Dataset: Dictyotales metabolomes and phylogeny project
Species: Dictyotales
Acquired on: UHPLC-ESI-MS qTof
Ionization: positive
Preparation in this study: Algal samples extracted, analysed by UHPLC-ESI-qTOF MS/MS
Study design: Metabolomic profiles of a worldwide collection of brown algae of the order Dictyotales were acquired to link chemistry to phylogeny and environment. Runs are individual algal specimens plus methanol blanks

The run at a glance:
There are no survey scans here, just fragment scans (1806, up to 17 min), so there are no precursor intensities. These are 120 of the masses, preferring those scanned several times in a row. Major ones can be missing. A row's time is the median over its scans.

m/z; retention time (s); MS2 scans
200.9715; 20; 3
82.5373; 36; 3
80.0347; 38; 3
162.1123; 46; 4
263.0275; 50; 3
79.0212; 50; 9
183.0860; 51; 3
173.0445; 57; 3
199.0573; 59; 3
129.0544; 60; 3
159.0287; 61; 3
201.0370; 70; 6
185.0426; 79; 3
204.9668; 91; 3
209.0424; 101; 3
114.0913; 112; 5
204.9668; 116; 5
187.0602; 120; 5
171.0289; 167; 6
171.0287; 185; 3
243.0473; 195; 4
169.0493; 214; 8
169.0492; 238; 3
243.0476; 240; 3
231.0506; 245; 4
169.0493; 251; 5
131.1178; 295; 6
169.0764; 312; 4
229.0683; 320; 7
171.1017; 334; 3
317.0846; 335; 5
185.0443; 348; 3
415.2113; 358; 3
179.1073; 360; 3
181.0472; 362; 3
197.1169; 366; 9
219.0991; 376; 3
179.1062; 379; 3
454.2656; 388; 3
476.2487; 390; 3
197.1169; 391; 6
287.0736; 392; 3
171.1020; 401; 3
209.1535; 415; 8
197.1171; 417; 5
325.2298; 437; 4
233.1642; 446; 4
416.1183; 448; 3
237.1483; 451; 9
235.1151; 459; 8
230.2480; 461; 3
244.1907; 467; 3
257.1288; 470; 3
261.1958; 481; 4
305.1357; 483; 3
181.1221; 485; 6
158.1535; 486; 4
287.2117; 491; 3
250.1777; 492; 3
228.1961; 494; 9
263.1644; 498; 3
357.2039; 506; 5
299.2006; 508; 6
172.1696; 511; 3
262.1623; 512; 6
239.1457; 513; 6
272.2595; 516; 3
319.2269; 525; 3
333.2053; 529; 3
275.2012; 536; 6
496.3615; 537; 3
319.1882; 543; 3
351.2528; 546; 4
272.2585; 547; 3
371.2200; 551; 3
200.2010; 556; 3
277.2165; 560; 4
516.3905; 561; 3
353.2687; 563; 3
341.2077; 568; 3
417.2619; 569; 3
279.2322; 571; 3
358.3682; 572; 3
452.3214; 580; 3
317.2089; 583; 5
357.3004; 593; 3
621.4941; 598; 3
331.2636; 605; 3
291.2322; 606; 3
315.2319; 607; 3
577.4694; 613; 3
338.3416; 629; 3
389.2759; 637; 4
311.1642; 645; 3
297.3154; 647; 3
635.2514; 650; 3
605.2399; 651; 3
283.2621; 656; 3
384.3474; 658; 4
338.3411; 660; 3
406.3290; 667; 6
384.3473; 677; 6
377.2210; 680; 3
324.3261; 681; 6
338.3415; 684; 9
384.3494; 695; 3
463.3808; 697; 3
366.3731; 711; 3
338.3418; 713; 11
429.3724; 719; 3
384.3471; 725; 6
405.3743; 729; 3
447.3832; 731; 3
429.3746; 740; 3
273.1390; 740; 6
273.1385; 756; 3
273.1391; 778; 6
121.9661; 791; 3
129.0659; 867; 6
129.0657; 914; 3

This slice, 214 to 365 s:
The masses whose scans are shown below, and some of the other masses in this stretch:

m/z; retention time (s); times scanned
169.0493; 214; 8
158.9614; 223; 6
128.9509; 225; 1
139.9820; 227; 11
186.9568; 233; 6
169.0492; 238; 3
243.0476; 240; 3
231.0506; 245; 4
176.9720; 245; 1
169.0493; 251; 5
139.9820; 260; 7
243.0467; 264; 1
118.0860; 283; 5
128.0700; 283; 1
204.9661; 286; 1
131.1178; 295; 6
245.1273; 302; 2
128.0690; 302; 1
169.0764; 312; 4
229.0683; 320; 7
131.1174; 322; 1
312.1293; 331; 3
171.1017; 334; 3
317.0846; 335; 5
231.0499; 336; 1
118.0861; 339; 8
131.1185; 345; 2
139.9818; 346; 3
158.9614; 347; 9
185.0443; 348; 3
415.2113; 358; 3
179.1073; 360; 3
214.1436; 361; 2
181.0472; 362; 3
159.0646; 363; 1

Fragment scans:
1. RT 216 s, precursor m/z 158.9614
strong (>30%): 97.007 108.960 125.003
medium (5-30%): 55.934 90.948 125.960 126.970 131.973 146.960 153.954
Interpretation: Reads as salt cluster ion.

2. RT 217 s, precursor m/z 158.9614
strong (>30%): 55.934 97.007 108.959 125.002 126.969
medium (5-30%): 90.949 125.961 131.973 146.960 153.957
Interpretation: Reads as salt cluster ion.

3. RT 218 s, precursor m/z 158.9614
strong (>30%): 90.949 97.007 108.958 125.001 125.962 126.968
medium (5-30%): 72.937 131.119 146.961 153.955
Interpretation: Reads as salt cluster ion.

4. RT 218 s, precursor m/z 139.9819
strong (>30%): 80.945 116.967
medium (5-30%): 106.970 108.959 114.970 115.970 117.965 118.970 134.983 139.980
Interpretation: Reads as inorganic or metal-containing ion. A better scan would help confirm this.

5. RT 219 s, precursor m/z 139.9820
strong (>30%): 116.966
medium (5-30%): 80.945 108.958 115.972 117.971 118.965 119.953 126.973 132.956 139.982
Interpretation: Reads as inorganic or metal-containing ion. A better scan would help confirm this.

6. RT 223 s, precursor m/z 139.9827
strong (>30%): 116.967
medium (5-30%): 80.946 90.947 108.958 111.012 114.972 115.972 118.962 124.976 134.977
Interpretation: Reads as inorganic or metal-containing ion. A better scan would help confirm this.

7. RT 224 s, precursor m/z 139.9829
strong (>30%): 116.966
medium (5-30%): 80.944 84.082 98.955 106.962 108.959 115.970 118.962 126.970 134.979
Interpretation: Reads as inorganic or metal-containing ion. A better scan would help confirm this.

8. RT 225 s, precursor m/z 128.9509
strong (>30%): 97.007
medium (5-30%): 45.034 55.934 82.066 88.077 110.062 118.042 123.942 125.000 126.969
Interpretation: Best ion formula, uncertain: C2H3Cl2O2+. A better scan would help confirm this. Some main peaks are unassigned, so the spectrum may be mixed.

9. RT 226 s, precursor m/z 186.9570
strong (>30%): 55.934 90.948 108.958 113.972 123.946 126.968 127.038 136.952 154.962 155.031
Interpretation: Reads as inorganic or metal-containing ion. A better scan would help confirm this.

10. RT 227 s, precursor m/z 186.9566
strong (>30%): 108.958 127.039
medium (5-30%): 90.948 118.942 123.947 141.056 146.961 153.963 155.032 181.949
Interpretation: Reads as inorganic or metal-containing ion. A better scan would help confirm this.

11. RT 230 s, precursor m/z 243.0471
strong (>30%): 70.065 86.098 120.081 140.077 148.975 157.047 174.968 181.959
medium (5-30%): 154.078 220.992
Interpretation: Losses from the precursor: C3H2O3 to 157.047. No confident formula. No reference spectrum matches.

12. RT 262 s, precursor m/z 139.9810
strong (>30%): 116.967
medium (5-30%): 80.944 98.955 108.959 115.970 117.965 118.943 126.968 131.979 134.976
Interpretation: Reads as inorganic or metal-containing ion. A better scan would help confirm this.

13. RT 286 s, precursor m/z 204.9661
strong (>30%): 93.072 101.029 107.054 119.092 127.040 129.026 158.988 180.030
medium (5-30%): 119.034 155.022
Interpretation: No confident formula. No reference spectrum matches.

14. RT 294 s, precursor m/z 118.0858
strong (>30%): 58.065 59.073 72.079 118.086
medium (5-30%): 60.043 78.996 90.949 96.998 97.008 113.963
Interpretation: Ion formula C5H12NO2+; adduct and structure open.
Assigned peaks:
- 58.065 C3H8N+ (C2H4O2 lost)
- 60.043 C2H6NO+ (C3H6O lost)
- 118.086 C5H12NO2+ precursor

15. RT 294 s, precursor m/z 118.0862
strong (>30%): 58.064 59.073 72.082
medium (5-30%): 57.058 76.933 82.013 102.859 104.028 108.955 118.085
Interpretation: Ion formula C5H12NO2+; adduct and structure open. Class: Carboxylic acids and derivatives.
Assigned peaks:
- 58.064 C3H8N+ (C2H4O2 lost)
- 72.082 C4H10N+ (CH2O2 lost)
- 118.085 C5H12NO2+ precursor

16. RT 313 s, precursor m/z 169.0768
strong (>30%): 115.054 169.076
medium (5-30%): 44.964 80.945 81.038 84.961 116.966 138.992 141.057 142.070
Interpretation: Best ion formula, uncertain: C11H9N2+. A better scan would help confirm this.

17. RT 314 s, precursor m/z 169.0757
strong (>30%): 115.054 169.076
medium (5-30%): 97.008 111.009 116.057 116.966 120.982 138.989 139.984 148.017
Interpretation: Likely formula C11H8N2 ([M+H]+, ion C11H9N2+).

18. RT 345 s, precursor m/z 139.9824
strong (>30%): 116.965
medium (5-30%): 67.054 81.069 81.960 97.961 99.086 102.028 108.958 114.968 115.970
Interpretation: No confident formula. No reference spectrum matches.

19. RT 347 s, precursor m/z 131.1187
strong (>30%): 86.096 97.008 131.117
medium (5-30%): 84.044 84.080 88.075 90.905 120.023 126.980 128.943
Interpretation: Small ions: 88.075 C4H10NO+, 86.096 C5H12N+, 84.080 C5H10N+. Often a marker: 86.096 (leucine or isoleucine immonium); isomers are possible. No confident formula. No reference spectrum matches.

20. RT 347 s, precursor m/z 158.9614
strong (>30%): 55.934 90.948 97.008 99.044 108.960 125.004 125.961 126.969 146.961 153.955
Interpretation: Reads as salt cluster ion.

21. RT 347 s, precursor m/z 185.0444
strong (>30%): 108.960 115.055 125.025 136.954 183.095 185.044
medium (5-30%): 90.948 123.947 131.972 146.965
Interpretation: Best ion formula, uncertain: C8H9O5+. Some main peaks are unassigned, so the spectrum may be mixed.

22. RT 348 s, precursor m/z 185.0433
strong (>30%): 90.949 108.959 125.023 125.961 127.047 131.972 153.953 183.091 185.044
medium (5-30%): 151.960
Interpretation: Best ion formula, uncertain: C8H9O5+. A better scan would help confirm this. Some main peaks are unassigned, so the spectrum may be mixed.

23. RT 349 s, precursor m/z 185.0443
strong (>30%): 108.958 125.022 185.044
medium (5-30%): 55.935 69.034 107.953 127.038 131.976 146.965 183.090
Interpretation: Likely formula C8H8O5 ([M+H]+, ion C8H9O5+).

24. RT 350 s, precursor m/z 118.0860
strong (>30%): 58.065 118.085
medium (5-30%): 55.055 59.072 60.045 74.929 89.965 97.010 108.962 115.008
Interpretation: Ion formula C5H12NO2+; adduct and structure open.

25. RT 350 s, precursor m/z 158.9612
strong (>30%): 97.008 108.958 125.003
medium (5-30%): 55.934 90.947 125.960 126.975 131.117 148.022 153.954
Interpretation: Reads as inorganic or metal-containing ion.

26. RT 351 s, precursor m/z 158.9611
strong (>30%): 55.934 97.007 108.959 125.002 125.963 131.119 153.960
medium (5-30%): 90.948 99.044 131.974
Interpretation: Reads as inorganic or metal-containing ion.

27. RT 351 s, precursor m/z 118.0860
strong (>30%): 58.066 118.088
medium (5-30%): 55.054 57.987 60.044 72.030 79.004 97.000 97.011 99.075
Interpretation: Losses from the precursor: C2H4O2 to 58.066. Small ions: 60.044 C2H6NO+, 58.066 C3H8N+, 55.054 C4H7+. Ranked ion formulas (unconfirmed): C5H12NO2+ 0.09. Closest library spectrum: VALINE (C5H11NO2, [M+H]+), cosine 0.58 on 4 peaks; too weak to name it.

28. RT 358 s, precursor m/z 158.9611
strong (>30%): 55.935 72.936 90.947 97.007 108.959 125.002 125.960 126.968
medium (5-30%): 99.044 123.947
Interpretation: Reads as inorganic or metal-containing ion.

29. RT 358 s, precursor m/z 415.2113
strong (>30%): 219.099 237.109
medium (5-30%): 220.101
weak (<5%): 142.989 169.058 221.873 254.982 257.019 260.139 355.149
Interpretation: Tentatively Loliolide, CC1(C)CC(O)CC2(C)OC(=O)C=C12 (C11H16O3, [2M+Na]+). Another ion of the same compound would help confirm this.
Assigned peaks:
- 219.099 C11H16NaO3+
- 237.109 C11H18NaO4+

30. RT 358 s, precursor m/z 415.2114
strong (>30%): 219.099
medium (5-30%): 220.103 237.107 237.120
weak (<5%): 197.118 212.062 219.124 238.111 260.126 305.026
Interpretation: Tentatively Loliolide, CC1(C)CC(O)CC2(C)OC(=O)C=C12 (C11H16O3, [2M+Na]+). Another ion of the same compound would help confirm this.
Assigned peaks:
- 219.099 C11H16NaO3+

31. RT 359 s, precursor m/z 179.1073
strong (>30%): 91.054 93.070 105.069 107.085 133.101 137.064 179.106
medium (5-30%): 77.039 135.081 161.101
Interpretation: Comes out with scan 29, and the two masses fit one molecule, C11H16O3, as [2M+Na]+ there and [M+H-H2O]+ here. Without that clue: Losses from the precursor: CH2O2 to 133.101. Ranked ion formulas (unconfirmed): C11H15O2+ 0.62. Under C11H15O2+: assigned ions: 135.081 C9H11O+, 133.101 C10H13+, 107.085 C8H11+, 105.069 C8H9+, 93.070 C7H9+, 91.054 C7H7+, 77.039 C6H5+. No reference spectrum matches.

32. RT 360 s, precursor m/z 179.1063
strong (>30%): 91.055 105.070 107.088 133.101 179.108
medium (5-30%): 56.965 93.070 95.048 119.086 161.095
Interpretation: Elutes with scan 29, and the two masses fit one molecule, C11H16O3, as [2M+Na]+ there and [M+H-H2O]+ here. That would make the ion C11H15O2+.
Assigned peaks:
- 91.055 C7H7+ (C4H8O2 lost)
- 93.070 C7H9+ (C4H6O2 lost)
- 95.048 C6H7O+ (C5H8O lost)
- 105.070 C8H9+ (C3H6O2 lost)
- 119.086 C9H11+ (C2H4O2 lost)
- 133.101 C10H13+ (CH2O2 lost)
- 179.108 C11H15O2+ precursor

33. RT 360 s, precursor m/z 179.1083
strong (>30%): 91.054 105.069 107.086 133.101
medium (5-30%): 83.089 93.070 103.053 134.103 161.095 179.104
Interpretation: Appears at about the same time as scan 29, and the two masses fit one molecule, C11H16O3, as [2M+Na]+ there and [M+H-H2O]+ here. From this scan alone: Small ions: 133.101 C10H13+, 107.086 C8H11+, 93.070 C7H9+. No confident formula. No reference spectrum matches.

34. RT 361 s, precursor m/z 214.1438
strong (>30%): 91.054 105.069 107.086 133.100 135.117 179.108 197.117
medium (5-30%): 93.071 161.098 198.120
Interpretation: Comes out with scan 29, and the two masses fit one molecule, C11H16O3, as [2M+Na]+ there and [M+NH4]+ here. So this ion is probably C11H20NO3+.
Structure candidates for C11H16O3 [M+NH4]+, most likely first:
- Loliolide, CC1(C)CC(O)CC2(C)OC(=O)C=C12: 0.48
- 8-hydroxy-5,5-dimethyl-4-oxatricyclo[5.2.1.02,6]decan-3-one, CC1(C)OC(=O)C2C3CC(O)C(C3)C21: 0.12
- something else: 0.40
Assigned peaks:
- 91.054 C7H7+
- 105.069 C8H9+
- 107.086 C8H11+
- 133.100 C10H13+
- 135.117 C10H15+ (CH5NO3 lost)
- 179.108 C11H15O2+ (H2O + NH3 lost)
- 197.117 C11H17O3+ (NH3 lost)

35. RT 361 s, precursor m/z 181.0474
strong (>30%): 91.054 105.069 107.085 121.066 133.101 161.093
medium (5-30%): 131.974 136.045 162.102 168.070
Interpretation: Best ion formula, uncertain: C7H10NaO4+. Another ion of the same compound would help confirm this. Some main peaks are unassigned, so the spectrum may be mixed.

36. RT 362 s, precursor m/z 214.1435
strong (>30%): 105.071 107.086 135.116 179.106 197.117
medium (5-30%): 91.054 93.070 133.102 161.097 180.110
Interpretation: Comes out with scan 29, and the two masses fit one molecule, C11H16O3, as [2M+Na]+ there and [M+NH4]+ here. That would make the ion C11H20NO3+.
Assigned peaks:
- 91.054 C7H7+
- 93.070 C7H9+
- 105.071 C8H9+
- 107.086 C8H11+
- 135.116 C10H15+ (CH5NO3 lost)
- 179.106 C11H15O2+ (H2O + NH3 lost)
- 197.117 C11H17O3+ (NH3 lost)

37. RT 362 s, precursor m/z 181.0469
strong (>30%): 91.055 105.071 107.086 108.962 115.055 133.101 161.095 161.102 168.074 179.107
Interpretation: Best ion formula, uncertain: C7H10NaO4+. Another ion of the same compound would help confirm this. Some main peaks are unassigned, so the spectrum may be mixed.

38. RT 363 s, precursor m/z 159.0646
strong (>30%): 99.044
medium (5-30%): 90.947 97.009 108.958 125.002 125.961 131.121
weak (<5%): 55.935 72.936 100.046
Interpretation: Likely formula C7H10O4 ([M+H]+, ion C7H11O4+).
Assigned peaks:
- 99.044 C5H7O2+ (C2H4O2 lost)

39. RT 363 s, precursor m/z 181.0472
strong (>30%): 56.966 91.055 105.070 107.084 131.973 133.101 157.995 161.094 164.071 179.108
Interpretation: Elutes with scan 38, and the two masses fit one molecule, C7H10O4, as [M+H]+ there and [M+Na]+ here. That would make the ion C7H10NaO4+.

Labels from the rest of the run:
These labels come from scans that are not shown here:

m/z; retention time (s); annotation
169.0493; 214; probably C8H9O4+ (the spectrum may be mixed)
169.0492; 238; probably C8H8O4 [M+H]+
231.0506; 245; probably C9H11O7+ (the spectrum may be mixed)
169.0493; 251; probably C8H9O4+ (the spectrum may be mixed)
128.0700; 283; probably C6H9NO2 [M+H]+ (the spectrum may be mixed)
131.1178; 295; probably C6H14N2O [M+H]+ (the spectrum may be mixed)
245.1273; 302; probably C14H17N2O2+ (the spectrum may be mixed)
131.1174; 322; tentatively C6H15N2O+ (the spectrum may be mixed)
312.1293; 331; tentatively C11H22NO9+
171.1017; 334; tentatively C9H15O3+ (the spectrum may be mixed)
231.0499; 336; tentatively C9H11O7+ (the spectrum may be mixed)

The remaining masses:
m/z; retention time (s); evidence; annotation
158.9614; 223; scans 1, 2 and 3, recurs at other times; probably a salt cluster ion (perhaps background, or a peak's tail)
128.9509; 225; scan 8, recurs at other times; tentatively C2H3Cl2O2+ (the spectrum may be mixed) (perhaps background, or a peak's tail)
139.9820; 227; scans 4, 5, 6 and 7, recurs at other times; probably an inorganic or metal-containing ion (perhaps background, or a peak's tail)
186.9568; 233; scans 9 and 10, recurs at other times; probably an inorganic or metal-containing ion (perhaps background, or a peak's tail)
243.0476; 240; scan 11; unknown
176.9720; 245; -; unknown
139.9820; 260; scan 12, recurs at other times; probably an inorganic or metal-containing ion (perhaps background, or a peak's tail)
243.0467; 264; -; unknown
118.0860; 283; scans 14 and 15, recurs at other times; C5H12NO2+ (perhaps background, or a peak's tail)
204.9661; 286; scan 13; unknown
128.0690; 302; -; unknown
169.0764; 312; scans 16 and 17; probably C11H8N2 [M+H]+
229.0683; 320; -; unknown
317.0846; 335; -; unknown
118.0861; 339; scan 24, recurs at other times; probably C5H12NO2+ (perhaps background, or a peak's tail)
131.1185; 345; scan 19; unknown
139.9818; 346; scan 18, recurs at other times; unknown (perhaps background, or a peak's tail)
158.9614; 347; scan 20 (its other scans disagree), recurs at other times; probably a salt cluster ion (perhaps background, or a peak's tail)
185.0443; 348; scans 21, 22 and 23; probably C8H8O5 [M+H]+
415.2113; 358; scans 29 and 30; tentatively Loliolide, C11H16O3 [2M+Na]+
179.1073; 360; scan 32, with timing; probably [M+H-H2O]+ of the molecule that gives 415.2113 (tentatively Loliolide)
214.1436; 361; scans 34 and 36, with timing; probably [M+NH4]+ of the molecule that gives 415.2113 (tentatively Loliolide)
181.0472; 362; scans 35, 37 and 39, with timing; probably [M+Na]+ of the molecule that gives 159.0646 (C7H10O4)
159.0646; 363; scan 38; probably C7H10O4 [M+H]+

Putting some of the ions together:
- At 358 s, 3 masses probably come from one molecule, tentatively Loliolide (C11H16O3): 415.2113 [2M+Na]+, 214.1436 [M+NH4]+ and 179.1073 [M+H-H2O]+.
- At 363 s, 2 masses probably come from one molecule, C7H10O4: 159.0646 [M+H]+ and 181.0472 [M+Na]+.